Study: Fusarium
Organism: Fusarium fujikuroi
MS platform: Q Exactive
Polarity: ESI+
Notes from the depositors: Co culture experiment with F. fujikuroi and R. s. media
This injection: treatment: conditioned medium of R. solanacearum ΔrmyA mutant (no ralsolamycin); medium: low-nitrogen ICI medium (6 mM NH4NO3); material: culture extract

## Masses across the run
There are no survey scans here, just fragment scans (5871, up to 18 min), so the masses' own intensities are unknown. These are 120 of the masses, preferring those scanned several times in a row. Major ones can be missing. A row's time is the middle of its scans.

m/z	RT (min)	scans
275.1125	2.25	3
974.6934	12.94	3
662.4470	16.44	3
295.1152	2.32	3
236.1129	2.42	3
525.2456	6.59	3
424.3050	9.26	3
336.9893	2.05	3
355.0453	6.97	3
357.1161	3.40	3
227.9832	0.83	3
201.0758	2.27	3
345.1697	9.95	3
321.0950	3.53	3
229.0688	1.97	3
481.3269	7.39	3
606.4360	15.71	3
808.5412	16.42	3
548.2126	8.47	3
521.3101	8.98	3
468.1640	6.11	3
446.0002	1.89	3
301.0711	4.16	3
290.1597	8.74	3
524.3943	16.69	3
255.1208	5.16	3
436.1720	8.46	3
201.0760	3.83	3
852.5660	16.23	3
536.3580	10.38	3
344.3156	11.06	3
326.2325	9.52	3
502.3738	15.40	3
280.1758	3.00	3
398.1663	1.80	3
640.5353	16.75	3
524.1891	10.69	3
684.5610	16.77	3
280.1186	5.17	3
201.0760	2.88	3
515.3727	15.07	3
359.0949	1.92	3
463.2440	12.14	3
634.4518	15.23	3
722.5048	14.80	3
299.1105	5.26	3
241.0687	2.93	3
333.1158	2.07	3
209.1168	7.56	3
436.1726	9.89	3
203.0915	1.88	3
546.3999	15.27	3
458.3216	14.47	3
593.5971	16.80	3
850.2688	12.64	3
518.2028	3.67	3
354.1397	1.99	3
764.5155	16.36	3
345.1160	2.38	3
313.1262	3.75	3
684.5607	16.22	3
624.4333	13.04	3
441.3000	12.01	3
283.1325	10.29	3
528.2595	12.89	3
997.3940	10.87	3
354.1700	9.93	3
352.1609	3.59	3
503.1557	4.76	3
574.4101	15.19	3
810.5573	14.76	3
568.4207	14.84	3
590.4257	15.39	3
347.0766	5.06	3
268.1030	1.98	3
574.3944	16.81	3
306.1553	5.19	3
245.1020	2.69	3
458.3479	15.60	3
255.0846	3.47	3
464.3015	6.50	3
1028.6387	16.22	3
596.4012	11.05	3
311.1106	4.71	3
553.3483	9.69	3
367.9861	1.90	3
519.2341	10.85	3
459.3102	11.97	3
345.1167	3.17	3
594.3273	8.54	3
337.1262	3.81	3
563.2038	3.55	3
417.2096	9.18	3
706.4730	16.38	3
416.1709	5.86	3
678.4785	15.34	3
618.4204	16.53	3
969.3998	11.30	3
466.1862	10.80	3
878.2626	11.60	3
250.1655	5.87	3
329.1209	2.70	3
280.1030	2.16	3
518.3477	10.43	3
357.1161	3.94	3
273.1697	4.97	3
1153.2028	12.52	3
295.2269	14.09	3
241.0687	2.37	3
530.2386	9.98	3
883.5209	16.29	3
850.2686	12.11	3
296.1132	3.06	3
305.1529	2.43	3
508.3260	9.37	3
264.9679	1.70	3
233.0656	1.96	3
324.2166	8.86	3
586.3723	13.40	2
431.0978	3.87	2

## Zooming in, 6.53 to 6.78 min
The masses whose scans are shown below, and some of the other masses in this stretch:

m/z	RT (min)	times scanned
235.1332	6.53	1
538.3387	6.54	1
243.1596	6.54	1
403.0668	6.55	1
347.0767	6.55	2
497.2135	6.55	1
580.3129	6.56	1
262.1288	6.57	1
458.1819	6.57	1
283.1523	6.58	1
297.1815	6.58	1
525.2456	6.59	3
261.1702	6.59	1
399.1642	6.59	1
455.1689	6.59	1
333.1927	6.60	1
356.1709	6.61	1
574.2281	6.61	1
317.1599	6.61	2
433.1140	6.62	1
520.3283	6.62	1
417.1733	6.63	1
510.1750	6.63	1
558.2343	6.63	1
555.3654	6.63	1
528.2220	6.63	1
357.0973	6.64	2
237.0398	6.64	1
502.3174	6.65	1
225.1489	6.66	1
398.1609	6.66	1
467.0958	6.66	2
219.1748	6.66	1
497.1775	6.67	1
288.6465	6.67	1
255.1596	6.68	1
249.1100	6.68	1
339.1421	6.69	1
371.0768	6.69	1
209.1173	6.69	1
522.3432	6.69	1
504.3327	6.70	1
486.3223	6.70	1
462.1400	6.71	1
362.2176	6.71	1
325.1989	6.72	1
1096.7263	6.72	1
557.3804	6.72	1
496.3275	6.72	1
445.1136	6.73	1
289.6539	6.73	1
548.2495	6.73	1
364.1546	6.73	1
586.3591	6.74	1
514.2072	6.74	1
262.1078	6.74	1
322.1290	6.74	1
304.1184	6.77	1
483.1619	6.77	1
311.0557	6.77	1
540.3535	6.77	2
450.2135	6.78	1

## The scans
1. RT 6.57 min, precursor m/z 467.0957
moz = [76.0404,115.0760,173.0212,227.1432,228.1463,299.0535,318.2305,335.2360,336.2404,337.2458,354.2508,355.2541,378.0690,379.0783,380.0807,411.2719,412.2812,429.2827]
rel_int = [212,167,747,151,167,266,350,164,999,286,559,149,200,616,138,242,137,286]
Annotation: Low-mass fragments fit 115.0760 C6H11O2+. Formula: undetermined. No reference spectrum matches.

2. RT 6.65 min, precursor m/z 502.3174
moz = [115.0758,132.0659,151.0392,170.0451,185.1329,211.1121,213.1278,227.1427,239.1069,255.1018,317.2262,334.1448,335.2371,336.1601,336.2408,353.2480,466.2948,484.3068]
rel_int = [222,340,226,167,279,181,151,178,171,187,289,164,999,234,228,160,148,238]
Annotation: Ion formula probably C29H44NO6+. Possibly formed in the source.
Peak formulas, by exact mass:
  484.3068 C29H42NO5+ (loss of H2O)
  466.2948 C29H40NO4+ (loss of 2 H2O)
  353.2480 C24H33O2+ (loss of C5H11NO4)
  335.2371 C24H31O+ (loss of C5H13NO5)
  255.1018 C16H15O3+
  239.1069 C16H15O2+
  213.1278 C15H17O+
  211.1121 C15H15O+
  185.1329 C14H17+
  170.0451 C7H8NO4+
  151.0392 C8H7O3+
  132.0659 C5H10NO3+
  115.0758 C6H11O2+

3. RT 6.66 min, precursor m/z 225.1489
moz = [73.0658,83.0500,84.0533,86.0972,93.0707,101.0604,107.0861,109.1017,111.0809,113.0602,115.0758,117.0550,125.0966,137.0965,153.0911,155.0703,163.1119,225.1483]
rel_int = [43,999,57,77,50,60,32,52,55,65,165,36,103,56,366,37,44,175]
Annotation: Ion formula probably C13H21O3+.
Peak formulas, by exact mass:
  225.1483 C13H21O3+ precursor
  163.1119 C11H15O+ (loss of C2H6O2)
  153.0911 C9H13O2+ (loss of C4H8O)
  137.0965 C9H13O+ (loss of C4H8O2)
  125.0966 C8H13O+ (loss of C5H8O2)
  115.0758 C6H11O2+ (loss of C7H10O)
  113.0602 C6H9O2+ (loss of C7H12O)
  111.0809 C7H11O+ (loss of C6H10O2)
  109.1017 C8H13+ (loss of C5H8O3)
  101.0604 C5H9O2+ (loss of C8H12O)
  93.0707 C7H9+ (loss of C6H12O3)
  83.0500 C5H7O+ (loss of C8H14O2)
  73.0658 C4H9O+ (loss of C9H12O2)

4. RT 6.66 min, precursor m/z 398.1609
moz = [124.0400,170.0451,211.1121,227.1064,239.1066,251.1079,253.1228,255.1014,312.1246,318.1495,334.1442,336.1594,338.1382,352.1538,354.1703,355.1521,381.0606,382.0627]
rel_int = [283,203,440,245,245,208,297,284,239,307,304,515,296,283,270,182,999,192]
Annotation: Low-mass fragments fit 124.0400 C6H6NO2+. Formula: undetermined. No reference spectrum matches.

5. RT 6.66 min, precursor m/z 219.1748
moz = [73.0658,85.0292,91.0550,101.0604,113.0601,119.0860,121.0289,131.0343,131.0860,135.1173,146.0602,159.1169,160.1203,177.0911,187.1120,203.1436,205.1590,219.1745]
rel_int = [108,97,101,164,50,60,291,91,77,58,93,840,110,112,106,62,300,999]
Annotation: Ion formula probably C15H23O+.
Peak formulas, by exact mass:
  219.1745 C15H23O+ precursor
  205.1590 C14H21O+ (loss of CH2)
  203.1436 C14H19O+ (loss of CH4)
  159.1169 C12H15+ (loss of C3H8O)
  135.1173 C10H15+ (loss of C5H8O)
  131.0860 C10H11+ (loss of C5H12O)
  119.0860 C9H11+ (loss of C6H12O)
  91.0550 C7H7+ (loss of C8H16O)
  73.0658 C4H9O+ (loss of C11H14)

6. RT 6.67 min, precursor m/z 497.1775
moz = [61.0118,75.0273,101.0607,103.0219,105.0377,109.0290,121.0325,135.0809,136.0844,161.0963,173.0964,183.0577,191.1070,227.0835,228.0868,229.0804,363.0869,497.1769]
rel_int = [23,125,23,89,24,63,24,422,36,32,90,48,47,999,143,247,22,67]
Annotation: Low-mass fragments fit 135.0809 C9H11O+, 109.0290 C6H5O2+. Candidate ion formulas, none certain: C23H33N2O6S2+, score 0.09. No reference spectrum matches.

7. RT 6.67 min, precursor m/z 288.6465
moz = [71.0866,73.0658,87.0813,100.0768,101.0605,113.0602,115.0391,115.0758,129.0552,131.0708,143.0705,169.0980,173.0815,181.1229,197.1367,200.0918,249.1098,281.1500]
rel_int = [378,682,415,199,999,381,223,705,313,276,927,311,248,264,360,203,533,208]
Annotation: Low-mass fragments fit 87.0813 C5H11O+, 73.0658 C4H9O+, 71.0866 C5H11+. Formula: undetermined. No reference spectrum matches.

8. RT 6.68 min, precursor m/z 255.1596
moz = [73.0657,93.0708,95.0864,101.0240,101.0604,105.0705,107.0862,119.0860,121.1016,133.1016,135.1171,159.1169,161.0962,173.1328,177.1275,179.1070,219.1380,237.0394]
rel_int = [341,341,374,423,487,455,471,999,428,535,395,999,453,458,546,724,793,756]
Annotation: Ion C14H23O4+, likely [M+H]+ of C14H22O4; structure open.
Peak formulas, by exact mass:
  219.1380 C14H19O2+ (loss of 2 H2O)
  179.1070 C11H15O2+ (loss of C3H8O2)
  177.1275 C12H17O+ (loss of C2H6O3)
  173.1328 C13H17+
  161.0962 C11H13O+
  159.1169 C12H15+
  135.1171 C10H15+ (loss of C4H8O4)
  133.1016 C10H13+ (loss of C4H10O4)
  121.1016 C9H13+ (loss of C5H10O4)
  119.0860 C9H11+ (loss of C5H12O4)
  107.0862 C8H11+ (loss of C6H12O4)
  105.0705 C8H9+ (loss of C6H14O4)
  101.0604 C5H9O2+ (loss of C9H14O2)
  101.0240 C4H5O3+ (loss of C10H18O)
  95.0864 C7H11+ (loss of C7H12O4)
  93.0708 C7H9+ (loss of C7H14O4)
  73.0657 C4H9O+ (loss of C10H14O3)

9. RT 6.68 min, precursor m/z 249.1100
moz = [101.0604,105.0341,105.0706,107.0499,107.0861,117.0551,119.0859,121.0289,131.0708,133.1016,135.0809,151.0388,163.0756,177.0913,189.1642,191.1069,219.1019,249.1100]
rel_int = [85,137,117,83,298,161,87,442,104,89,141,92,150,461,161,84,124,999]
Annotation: Low-mass fragments fit 135.0809 C9H11O+, 133.1016 C10H13+, 131.0708 C6H11O3+, 119.0859 C9H11+, 117.0551 C5H9O3+, 107.0861 C8H11+, 107.0499 C7H7O+, 105.0706 C8H9+, 101.0604 C5H9O2+. Formula: undetermined. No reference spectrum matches.

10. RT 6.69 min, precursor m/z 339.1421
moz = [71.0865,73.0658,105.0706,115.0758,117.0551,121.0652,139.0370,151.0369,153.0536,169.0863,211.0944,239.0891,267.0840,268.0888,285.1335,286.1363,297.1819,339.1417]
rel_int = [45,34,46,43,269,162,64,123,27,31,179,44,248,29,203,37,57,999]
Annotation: Low-mass fragments fit 121.0652 C8H9O+, 117.0551 C5H9O3+, 115.0758 C6H11O2+, 105.0706 C8H9+, 73.0658 C4H9O+, 71.0865 C5H11+. Candidate ion formulas, none certain: C15H24NaO7+, score 0.08. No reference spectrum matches.

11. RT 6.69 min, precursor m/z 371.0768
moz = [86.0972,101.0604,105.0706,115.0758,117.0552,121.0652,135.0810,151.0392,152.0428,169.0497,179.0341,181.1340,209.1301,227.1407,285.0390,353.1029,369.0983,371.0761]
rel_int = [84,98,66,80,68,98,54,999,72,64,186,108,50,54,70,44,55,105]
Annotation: Low-mass fragments fit 135.0810 C9H11O+, 121.0652 C8H9O+, 117.0552 C5H9O3+, 115.0758 C6H11O2+, 105.0706 C8H9+, 101.0604 C5H9O2+, 86.0972 C5H12N+. Formula: undetermined. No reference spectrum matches.

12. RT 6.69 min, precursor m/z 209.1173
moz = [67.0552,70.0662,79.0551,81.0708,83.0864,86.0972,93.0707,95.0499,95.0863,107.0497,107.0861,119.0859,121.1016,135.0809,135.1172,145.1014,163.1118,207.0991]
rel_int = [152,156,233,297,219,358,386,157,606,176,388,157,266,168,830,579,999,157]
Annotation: Precursor loses CH2O2 to 163.1118, CH2O2 + H2O to 145.1014, C2H2O3 to 135.1172. Low-mass fragments fit 145.1014 C11H13+, 135.1172 C10H15+, 135.0809 C9H11O+, 121.1016 C9H13+, 119.0859 C9H11+, 107.0861 C8H11+, 107.0497 C7H7O+, 95.0863 C7H11+, 95.0499 C6H7O+, 93.0707 C7H9+, 86.0972 C5H12N+, 83.0864 C6H11+, 81.0708 C6H9+, 79.0551 C6H7+, 67.0552 C5H7+. Commonly read as 86.0972 (leucine or isoleucine immonium), though other structures fit. Formula: undetermined. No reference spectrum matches.

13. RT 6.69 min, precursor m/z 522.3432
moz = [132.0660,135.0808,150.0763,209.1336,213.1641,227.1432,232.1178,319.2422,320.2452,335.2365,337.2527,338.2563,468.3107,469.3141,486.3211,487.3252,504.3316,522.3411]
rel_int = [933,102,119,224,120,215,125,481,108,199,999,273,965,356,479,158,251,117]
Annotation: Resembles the [M+H]+ spectrum of Pro-CA (CC(CCC(=O)N1CCCC1C(=O)O)C1CCC2C3C(O)CC4CC(O)CCC4(C)C3CC(O)C12C, m/z 506.3476); the precursor differs by +O. 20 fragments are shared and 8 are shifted. Ion C29H48NO7+, neutral C29H47NO7. The link is tentative.
Peak formulas, by exact mass:
  522.3411 C29H48NO7+ precursor
  486.3211 C29H44NO5+ (loss of 2 H2O)
  227.1432 C16H19O+
  213.1641 C16H21+
  209.1336 C16H17+
  135.0808 C9H11O+
  132.0660 C5H10NO3+

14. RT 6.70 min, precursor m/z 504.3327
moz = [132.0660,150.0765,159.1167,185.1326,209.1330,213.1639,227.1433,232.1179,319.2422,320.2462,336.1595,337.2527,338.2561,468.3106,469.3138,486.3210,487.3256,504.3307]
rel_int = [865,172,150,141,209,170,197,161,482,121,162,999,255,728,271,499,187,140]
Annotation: Elutes with scan 13, and the two masses fit one molecule, C29H47NO7, as [M+H]+ there and [M+H-H2O]+ here. So this ion is probably C29H46NO6+.
Peak formulas, by exact mass:
  504.3307 C29H46NO6+ precursor
  486.3210 C29H44NO5+ (loss of H2O)
  468.3106 C29H42NO4+ (loss of 2 H2O)
  337.2527 C24H33O+ (loss of C5H13NO5)
  336.1595 C18H24O6+•
  232.1179 C10H18NO5+
  227.1433 C16H19O+
  213.1639 C16H21+
  209.1330 C16H17+
  185.1326 C14H17+
  159.1167 C12H15+
  150.0765 C5H12NO4+
  132.0660 C5H10NO3+

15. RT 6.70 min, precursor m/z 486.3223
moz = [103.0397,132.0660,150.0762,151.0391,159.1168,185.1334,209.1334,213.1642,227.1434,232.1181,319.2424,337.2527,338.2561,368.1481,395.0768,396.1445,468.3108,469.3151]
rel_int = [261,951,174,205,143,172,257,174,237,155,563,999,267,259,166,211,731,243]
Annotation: Elutes with scan 13, and together they fit one molecule, C29H47NO7, as [M+H]+ there and [M+H-2H2O]+ here. So this ion is probably C29H44NO5+.
Peak formulas, by exact mass:
  468.3108 C29H42NO4+ (loss of H2O)
  337.2527 C24H33O+ (loss of C5H11NO4)
  319.2424 C24H31+ (loss of C5H13NO5)
  232.1181 C10H18NO5+
  227.1434 C16H19O+
  213.1642 C16H21+
  209.1334 C16H17+
  185.1334 C14H17+
  159.1168 C12H15+
  151.0391 C8H7O3+
  150.0762 C5H12NO4+
  132.0660 C5H10NO3+
  103.0397 C4H7O3+

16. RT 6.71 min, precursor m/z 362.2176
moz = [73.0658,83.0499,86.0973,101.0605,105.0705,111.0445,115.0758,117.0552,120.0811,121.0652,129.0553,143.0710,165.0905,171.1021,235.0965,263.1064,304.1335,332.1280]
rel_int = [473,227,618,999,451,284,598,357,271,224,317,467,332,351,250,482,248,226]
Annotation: Ion formula probably C17H32NO7+. This spectrum alone may not be enough to confirm it.
Peak formulas, by exact mass:
  171.1021 C9H15O3+ (loss of C8H17NO4)
  143.0710 C7H11O3+
  129.0553 C6H9O3+
  121.0652 C8H9O+
  117.0552 C5H9O3+
  115.0758 C6H11O2+
  111.0445 C6H7O2+
  105.0705 C8H9+
  101.0605 C5H9O2+
  83.0499 C5H7O+
  73.0658 C4H9O+

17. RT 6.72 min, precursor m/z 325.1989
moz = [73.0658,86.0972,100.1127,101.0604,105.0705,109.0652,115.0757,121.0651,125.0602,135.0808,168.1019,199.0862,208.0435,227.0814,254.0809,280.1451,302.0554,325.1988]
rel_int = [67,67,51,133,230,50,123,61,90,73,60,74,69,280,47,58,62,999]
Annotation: Low-mass fragments fit 125.0602 C7H9O2+, 121.0651 C8H9O+, 115.0757 C6H11O2+, 109.0652 C7H9O+, 105.0705 C8H9+, 101.0604 C5H9O2+, 100.1127 C6H14N+, 86.0972 C5H12N+, 73.0658 C4H9O+. Commonly read as 86.0972 (leucine or isoleucine immonium), though other structures fit. Formula: undetermined. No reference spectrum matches.

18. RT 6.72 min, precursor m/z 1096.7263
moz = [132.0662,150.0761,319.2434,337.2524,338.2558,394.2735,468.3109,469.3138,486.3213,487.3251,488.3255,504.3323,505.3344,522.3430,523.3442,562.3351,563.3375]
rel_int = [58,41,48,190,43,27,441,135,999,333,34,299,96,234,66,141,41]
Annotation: Ion C58H102N3O16+, likely [2M+NH4]+ of C29H49NO8; structure open. Class: Steroids and steroid derivatives. Another ion of the same compound would help confirm this.
Peak formulas, by exact mass:
  504.3323 C29H46NO6+
  468.3109 C29H42NO4+
  319.2434 C24H31+
  150.0761 C5H12NO4+
  132.0662 C5H10NO3+

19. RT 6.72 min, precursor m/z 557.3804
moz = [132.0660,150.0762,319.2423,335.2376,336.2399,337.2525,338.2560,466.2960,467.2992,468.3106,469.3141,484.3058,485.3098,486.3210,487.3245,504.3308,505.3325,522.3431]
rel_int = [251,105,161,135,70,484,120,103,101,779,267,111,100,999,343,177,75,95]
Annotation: Appears at about the same time as scan 18, and the two masses fit one molecule, C29H49NO8, as [2M+NH4]+ there and [M+NH4]+ here. The ion is then C29H53N2O8+.
Peak formulas, by exact mass:
  522.3431 C29H48NO7+ (loss of H2O + NH3)
  484.3058 C26H44O8+•
  466.2960 C26H42O7+•
  336.2399 C16H34NO6+
  150.0762 C5H12NO4+
  132.0660 C5H10NO3+
Possible structures for C29H49NO8 [M+NH4]+ (probability):
  21% CC(CCC(=O)NCC(=O)OCC(O)CO)C1CCC2C3C(O)CC4CC(O)CCC4(C)C3CC(O)C12C (in silico)
  79% something else

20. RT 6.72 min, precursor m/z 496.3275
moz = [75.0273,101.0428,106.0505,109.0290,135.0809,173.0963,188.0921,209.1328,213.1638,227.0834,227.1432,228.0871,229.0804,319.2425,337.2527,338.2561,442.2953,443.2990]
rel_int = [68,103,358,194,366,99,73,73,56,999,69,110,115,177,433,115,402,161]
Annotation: Ion formula C27H46NO7+; adduct and structure open. Class: Steroids and steroid derivatives.
Peak formulas, by exact mass:
  442.2953 C27H40NO4+ (loss of 3 H2O)
  337.2527 C24H33O+
  319.2425 C24H31+
  227.1432 C16H19O+
  213.1638 C16H21+
  209.1328 C16H17+
  188.0921 C8H14NO4+
  173.0963 C12H13O+
  135.0809 C9H11O+
  109.0290 C6H5O2+
  106.0505 C3H8NO3+

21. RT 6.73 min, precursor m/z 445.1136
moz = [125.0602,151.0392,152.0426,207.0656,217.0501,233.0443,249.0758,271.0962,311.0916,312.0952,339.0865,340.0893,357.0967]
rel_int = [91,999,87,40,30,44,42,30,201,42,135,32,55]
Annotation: Low-mass fragments fit 125.0602 C7H9O2+. Candidate ion formulas, none certain: C14H25N2O12S+, score 0.14. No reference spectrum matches.

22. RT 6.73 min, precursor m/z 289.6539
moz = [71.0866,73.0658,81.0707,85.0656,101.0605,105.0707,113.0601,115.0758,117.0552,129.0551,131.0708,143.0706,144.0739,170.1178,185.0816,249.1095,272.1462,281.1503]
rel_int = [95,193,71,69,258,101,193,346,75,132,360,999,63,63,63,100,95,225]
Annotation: Low-mass fragments fit 85.0656 C5H9O+, 81.0707 C6H9+, 73.0658 C4H9O+. Formula: undetermined. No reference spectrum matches.

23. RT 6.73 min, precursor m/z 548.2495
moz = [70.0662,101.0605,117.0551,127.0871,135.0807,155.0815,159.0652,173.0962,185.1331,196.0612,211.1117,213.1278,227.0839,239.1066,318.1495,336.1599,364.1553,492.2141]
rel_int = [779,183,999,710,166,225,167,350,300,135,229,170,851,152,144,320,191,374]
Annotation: Ion formula probably C28H38NO10+. This scan alone may not settle the call.
Peak formulas, by exact mass:
  336.1599 C21H22NO3+
  239.1066 C16H15O2+
  213.1278 C15H17O+
  211.1117 C15H15O+
  196.0612 C9H10NO4+
  185.1331 C14H17+
  173.0962 C12H13O+
  159.0652 C7H11O4+
  135.0807 C9H11O+
  117.0551 C5H9O3+
  101.0605 C5H9O2+
  70.0662 C4H8N+

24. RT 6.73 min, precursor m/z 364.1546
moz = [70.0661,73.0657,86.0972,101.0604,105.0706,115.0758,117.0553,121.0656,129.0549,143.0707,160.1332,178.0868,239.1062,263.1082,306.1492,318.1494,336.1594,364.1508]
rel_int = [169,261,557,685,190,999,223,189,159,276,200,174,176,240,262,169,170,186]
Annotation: Ion formula probably C22H22NO4+.
Peak formulas, by exact mass:
  336.1594 C21H22NO3+ (loss of CO)
  318.1494 C21H20NO2+ (loss of CH2O2)
  306.1492 C20H20NO2+ (loss of C2H2O2)
  263.1082 C18H15O2+ (loss of C4H7NO2)
  178.0868 C10H12NO2+ (loss of C12H10O2)
  143.0707 C7H11O3+
  129.0549 C6H9O3+
  121.0656 C8H9O+
  117.0553 C5H9O3+
  115.0758 C6H11O2+
  105.0706 C8H9+
  101.0604 C5H9O2+
  86.0972 C5H12N+
  73.0657 C4H9O+
  70.0661 C4H8N+

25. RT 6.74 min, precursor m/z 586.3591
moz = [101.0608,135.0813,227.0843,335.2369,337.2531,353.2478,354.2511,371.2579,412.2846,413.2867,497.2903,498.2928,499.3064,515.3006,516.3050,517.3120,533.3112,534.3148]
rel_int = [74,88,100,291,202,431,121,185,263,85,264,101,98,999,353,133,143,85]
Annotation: Low-mass fragments fit 135.0813 C9H11O+, 101.0608 C5H9O2+. Formula: undetermined. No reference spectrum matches.

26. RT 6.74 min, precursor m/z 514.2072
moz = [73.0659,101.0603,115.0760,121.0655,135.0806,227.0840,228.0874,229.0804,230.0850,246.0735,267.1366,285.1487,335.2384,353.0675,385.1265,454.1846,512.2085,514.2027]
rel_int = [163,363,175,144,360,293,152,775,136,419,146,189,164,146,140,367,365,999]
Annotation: Low-mass fragments fit 121.0655 C8H9O+, 115.0760 C6H11O2+, 101.0603 C5H9O2+. Formula: undetermined. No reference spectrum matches.

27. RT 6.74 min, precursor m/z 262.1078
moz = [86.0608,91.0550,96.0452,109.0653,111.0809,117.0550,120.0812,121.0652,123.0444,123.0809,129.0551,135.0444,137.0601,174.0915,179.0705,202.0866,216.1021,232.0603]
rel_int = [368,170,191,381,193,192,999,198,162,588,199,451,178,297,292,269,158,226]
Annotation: Ion formula probably C14H16NO4+.
Peak formulas, by exact mass:
  232.0603 C12H10NO4+ (loss of C2H6)
  216.1021 C13H14NO2+ (loss of CH2O2)
  202.0866 C12H12NO2+ (loss of C2H4O2)
  179.0705 C10H11O3+ (loss of C4H5NO)
  174.0915 C11H12NO+ (loss of C3H4O3)
  137.0601 C8H9O2+ (loss of C6H7NO2)
  135.0444 C8H7O2+ (loss of C6H9NO2)
  129.0551 C6H9O3+ (loss of C8H7NO)
  123.0809 C8H11O+ (loss of C6H5NO3)
  123.0444 C7H7O2+ (loss of C7H9NO2)
  121.0652 C8H9O+ (loss of C6H7NO3)
  120.0812 C8H10N+ (loss of C6H6O4)
  117.0550 C5H9O3+ (loss of C9H7NO)
  111.0809 C7H11O+ (loss of C7H5NO3)
  109.0653 C7H9O+ (loss of C7H7NO3)
  96.0452 C5H6NO+ (loss of C9H10O3)
  91.0550 C7H7+ (loss of C7H9NO4)
  86.0608 C4H8NO+ (loss of C10H8O3)

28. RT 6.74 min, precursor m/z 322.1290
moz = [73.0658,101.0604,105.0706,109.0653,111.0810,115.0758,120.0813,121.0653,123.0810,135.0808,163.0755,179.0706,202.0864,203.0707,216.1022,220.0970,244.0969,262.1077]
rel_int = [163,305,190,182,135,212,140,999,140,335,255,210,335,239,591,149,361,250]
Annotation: Candidate ion formulas, none certain: C16H20NO6+, score 0.82. Assuming C16H20NO6+: fragment formulas: 262.1077 C14H16NO4+, 244.0969 C14H14NO3+, 220.0970 C12H14NO3+, 216.1022 C13H14NO2+, 203.0707 C12H11O3+, 202.0864 C12H12NO2+, 179.0706 C10H11O3+, 163.0755 C10H11O2+, 135.0808 C9H11O+, 123.0810 C8H11O+, 121.0653 C8H9O+, 120.0813 C8H10N+, 115.0758 C6H11O2+, 111.0810 C7H11O+, 109.0653 C7H9O+, 105.0706 C8H9+, 101.0604 C5H9O2+, 73.0658 C4H9O+. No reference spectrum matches.

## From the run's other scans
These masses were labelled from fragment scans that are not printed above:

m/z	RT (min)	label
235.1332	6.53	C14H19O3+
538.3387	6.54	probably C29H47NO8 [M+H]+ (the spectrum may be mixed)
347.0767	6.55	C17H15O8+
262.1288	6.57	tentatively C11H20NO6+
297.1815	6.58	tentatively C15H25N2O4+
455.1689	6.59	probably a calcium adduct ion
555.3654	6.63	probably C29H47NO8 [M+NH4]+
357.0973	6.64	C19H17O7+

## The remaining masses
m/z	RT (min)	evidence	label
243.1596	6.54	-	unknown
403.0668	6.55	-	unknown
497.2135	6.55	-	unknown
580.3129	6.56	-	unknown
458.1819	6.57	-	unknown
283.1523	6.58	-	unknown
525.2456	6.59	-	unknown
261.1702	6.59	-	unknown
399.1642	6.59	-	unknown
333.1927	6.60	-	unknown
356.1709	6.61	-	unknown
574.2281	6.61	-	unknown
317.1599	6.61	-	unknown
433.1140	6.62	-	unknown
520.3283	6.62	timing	probably [M+H-H2O]+ of the molecule that gives 555.3654 (C29H47NO8)
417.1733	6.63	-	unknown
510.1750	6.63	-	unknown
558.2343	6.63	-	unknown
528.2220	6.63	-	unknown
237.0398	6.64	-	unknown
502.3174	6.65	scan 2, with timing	probably [M+H-2H2O]+ of the molecule that gives 555.3654 (C29H47NO8)
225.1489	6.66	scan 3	tentatively C13H21O3+
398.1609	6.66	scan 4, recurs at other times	unknown (perhaps background, or a peak's tail)
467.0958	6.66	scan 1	unknown
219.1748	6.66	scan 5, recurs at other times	tentatively C15H23O+ (perhaps background, or a peak's tail)
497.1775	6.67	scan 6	unknown
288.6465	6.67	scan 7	unknown
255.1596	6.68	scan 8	probably C14H22O4 [M+H]+
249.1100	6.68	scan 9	unknown
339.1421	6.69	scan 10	unknown
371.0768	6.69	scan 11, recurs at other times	unknown (perhaps background, or a peak's tail)
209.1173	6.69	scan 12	unknown
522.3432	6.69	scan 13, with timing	probably [M+H-H2O]+ of the molecule that gives 557.3804 (C29H49NO8)
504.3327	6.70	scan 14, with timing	probably [M+H-2H2O]+ of the molecule that gives 557.3804 (C29H49NO8)
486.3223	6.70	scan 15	tentatively C29H44NO5+
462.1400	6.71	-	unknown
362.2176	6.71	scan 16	tentatively C17H32NO7+
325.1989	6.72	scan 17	unknown
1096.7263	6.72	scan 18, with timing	probably [2M+NH4]+ of the molecule that gives 557.3804 (C29H49NO8)
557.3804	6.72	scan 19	probably C29H49NO8 [M+NH4]+
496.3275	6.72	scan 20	C27H46NO7+
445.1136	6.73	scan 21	unknown
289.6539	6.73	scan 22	unknown
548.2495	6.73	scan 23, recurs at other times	tentatively C28H38NO10+ (perhaps background, or a peak's tail)
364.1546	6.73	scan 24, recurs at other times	tentatively C22H22NO4+ (perhaps background, or a peak's tail)
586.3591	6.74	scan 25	unknown
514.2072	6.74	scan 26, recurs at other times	unknown (perhaps background, or a peak's tail)
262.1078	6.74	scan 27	tentatively C14H16NO4+
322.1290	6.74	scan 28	unknown
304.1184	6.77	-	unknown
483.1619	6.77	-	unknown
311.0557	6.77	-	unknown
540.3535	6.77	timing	probably [M+H]+ of the molecule that gives 557.3804 (C29H49NO8)
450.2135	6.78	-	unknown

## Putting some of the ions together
- At 6.63 min, 3 masses probably come from one molecule, C29H47NO8: 555.3654 [M+NH4]+, 520.3283 [M+H-H2O]+ and 502.3174 [M+H-2H2O]+.
- At 6.72 min, 5 masses probably come from one molecule, C29H49NO8: 557.3804 [M+NH4]+, 540.3535 [M+H]+, 522.3432 [M+H-H2O]+, 504.3327 [M+H-2H2O]+ and 1096.7263 [2M+NH4]+.